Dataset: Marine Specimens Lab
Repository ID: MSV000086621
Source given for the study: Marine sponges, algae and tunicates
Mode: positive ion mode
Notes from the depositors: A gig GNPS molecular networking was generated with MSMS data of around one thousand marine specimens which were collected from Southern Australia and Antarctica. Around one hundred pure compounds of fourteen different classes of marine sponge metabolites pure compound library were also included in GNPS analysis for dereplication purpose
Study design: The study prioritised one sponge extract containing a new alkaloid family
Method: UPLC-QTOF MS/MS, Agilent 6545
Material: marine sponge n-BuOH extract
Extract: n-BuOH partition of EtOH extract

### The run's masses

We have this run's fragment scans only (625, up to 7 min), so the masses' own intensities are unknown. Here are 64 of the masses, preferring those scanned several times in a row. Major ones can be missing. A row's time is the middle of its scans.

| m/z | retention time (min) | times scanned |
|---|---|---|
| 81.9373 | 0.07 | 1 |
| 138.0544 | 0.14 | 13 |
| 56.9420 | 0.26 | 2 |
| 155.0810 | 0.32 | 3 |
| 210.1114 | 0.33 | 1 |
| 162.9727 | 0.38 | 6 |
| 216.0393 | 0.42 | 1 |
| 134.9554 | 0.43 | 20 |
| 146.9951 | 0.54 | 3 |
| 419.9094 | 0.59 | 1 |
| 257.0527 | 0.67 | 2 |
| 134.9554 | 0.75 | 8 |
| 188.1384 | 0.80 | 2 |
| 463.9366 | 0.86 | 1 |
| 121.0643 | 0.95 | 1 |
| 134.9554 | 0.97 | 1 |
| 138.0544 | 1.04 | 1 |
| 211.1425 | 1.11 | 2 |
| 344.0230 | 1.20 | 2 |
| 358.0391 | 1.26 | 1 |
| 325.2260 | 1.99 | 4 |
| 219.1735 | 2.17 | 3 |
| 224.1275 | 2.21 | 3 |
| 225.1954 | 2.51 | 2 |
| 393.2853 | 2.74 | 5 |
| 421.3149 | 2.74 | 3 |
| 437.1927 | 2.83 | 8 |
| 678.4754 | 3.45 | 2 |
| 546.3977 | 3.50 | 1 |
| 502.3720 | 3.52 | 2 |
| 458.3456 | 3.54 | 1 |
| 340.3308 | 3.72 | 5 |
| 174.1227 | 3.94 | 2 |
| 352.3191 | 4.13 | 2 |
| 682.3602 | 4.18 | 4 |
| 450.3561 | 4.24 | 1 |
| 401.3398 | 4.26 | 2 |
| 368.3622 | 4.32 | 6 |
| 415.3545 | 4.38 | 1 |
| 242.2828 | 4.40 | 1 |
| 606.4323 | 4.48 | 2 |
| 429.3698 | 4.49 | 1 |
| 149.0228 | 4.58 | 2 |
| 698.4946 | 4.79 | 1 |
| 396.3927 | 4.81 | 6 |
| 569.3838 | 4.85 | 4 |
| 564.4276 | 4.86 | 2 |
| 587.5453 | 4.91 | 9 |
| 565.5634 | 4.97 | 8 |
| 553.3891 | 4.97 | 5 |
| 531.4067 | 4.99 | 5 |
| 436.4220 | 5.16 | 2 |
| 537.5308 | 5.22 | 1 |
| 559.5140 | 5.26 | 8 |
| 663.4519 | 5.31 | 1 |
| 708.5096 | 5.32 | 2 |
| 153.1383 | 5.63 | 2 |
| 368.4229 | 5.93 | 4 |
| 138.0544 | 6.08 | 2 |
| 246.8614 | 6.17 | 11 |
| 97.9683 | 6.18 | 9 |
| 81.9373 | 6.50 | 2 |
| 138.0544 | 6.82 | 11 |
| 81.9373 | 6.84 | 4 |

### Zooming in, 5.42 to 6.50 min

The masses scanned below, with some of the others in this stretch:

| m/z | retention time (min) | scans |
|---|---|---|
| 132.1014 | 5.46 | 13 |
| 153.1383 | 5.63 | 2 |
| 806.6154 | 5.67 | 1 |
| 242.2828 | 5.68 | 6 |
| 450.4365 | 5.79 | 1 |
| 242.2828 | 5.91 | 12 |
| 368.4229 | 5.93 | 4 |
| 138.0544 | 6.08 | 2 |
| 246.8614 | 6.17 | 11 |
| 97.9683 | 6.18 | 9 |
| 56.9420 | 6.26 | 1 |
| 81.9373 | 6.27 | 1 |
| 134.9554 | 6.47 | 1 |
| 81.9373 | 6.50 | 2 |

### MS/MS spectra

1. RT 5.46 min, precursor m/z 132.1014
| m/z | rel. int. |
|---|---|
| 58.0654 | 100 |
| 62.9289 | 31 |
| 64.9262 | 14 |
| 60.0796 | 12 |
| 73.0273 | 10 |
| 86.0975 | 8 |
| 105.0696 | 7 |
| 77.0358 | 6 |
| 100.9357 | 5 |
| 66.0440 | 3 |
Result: The ion is C6H14NO2+.
Possible structures (probability): Beta-alanine betaine, C[N+](C)(C)CCC(=O)[O-] as [M]+: 26% | Alanine betaine, CC(C(=O)[O-])[N+](C)(C)C as [M+H]+: 6% | (3-hydroxy-2-oxopropyl)-trimethylazanium, C[N+](C)(C)CC(=O)CO as [M]+: 6% | (2-methoxy-2-oxoethyl)-trimethylazanium, COC(=O)C[N+](C)(C)C as [M]+: 4% | something else: 58%
Peak assignments: 58.0654: C3H8N+ (C3H6O2 lost) | 60.0796: C3H10N+ (C3H4O2 lost) | 73.0273: C3H5O2+ (C3H9N lost) | 86.0975: C5H12N+ (CH2O2 lost)

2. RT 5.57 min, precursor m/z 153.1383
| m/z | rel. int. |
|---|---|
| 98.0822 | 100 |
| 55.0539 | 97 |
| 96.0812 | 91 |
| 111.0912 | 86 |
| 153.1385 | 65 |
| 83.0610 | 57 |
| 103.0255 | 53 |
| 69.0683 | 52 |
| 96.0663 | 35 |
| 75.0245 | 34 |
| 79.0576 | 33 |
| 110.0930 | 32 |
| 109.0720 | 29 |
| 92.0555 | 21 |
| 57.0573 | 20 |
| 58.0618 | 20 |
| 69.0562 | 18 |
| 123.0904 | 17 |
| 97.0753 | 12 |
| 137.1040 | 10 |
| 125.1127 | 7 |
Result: The ion is C9H17N2+. A better scan would help confirm this.
Peak assignments: 55.0539: C4H7+ (C5H10N2 lost) | 69.0683: C5H9+ (C4H8N2 lost) | 83.0610: C4H7N2+ (C5H10 lost) | 96.0812: C6H10N+ (C3H7N lost) | 97.0753: C5H9N2+ (C4H8 lost) | 111.0912: C6H11N2+ (C3H6 lost) | 123.0904: C7H11N2+ (C2H6 lost) | 153.1385: C9H17N2+ (precursor)

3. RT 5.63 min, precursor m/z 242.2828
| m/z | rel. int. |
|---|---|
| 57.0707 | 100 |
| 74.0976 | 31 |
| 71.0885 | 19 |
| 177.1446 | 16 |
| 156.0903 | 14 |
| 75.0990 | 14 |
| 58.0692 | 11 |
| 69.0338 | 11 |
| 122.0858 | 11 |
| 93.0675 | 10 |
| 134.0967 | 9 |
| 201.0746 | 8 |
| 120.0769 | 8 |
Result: The ion is C16H36N+.
Peak assignments: 57.0707: C4H9+ | 74.0976: C4H12N+

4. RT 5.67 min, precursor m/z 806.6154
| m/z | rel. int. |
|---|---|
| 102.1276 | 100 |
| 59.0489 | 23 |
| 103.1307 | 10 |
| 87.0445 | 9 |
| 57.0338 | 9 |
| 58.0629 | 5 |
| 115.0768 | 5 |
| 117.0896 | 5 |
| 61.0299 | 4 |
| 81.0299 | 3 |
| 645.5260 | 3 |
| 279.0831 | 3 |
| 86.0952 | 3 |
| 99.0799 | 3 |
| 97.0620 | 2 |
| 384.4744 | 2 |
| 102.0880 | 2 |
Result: Small ions: 102.1276 C6H16N+, 87.0445 C4H7O2+, 59.0489 C3H7O+, 57.0338 C3H5O+.

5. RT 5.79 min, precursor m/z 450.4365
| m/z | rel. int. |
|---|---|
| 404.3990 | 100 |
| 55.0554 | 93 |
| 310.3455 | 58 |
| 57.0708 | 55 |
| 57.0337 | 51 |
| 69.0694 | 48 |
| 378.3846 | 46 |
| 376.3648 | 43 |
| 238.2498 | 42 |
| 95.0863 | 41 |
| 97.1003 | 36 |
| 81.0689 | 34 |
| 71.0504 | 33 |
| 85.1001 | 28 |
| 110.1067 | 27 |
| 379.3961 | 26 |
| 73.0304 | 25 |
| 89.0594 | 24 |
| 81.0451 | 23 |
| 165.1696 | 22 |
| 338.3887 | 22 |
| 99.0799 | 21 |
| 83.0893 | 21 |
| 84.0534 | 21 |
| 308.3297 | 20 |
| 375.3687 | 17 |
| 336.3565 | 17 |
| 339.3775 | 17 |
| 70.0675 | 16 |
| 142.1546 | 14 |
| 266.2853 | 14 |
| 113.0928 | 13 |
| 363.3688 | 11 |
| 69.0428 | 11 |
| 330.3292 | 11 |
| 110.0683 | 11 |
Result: Small ions: 97.1003 C7H13+, 95.0863 C7H11+, 89.0594 C4H9O2+, 85.1001 C6H13+, 81.0451 C4H5N2+, 71.0504 C4H7O+, 69.0694 C5H9+, 57.0708 C4H9+, 57.0337 C3H5O+, 55.0554 C4H7+. Commonly read as 89.0594 (polyethylene glycol unit), though other structures fit.

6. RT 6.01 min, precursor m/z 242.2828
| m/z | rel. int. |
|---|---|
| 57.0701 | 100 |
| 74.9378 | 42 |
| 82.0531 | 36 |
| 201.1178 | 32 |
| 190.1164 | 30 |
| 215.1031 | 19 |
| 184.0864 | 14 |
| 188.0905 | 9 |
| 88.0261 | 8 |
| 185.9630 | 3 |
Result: The ion is C16H36N+. Much of the strong signal is not assigned to this ion.

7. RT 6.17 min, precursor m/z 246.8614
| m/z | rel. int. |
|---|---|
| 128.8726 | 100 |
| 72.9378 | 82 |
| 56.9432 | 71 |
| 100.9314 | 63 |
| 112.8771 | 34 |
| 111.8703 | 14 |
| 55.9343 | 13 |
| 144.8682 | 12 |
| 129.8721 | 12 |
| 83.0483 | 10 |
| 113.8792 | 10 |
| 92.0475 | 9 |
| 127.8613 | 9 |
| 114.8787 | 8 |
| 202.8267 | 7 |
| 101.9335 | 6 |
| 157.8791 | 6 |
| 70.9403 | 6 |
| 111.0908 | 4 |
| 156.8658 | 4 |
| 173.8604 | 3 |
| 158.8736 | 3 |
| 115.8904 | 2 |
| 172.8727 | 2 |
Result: Likely inorganic or metal-containing ion.

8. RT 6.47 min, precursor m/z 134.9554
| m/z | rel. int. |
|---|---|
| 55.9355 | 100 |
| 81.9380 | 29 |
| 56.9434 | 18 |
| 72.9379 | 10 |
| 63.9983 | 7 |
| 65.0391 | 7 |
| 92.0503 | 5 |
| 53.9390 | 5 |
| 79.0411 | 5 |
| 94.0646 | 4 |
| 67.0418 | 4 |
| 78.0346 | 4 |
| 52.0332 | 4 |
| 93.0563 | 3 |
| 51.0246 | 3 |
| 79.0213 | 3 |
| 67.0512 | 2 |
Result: Probably not a sample metabolite as such: iron adduct ion, FeC2H7OS+.

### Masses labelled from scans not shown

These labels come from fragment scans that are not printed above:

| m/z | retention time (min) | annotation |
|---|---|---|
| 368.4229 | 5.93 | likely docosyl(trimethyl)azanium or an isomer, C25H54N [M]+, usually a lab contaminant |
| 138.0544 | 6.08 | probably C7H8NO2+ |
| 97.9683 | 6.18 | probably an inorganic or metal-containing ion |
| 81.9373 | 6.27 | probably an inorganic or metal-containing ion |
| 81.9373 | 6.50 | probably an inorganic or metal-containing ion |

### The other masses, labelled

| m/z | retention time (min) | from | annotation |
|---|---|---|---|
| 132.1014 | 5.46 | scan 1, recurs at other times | C6H14NO2+ (perhaps background, or a peak's tail) |
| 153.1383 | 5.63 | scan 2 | probably C9H17N2+ |
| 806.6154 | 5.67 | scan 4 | no label |
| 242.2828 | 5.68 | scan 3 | C16H36N+ |
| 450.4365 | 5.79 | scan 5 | no label |
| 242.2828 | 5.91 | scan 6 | probably C16H36N+ (the spectrum may be mixed) |
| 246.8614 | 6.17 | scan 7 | probably an inorganic or metal-containing ion |
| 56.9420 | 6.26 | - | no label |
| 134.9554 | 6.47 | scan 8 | probably an iron adduct ion |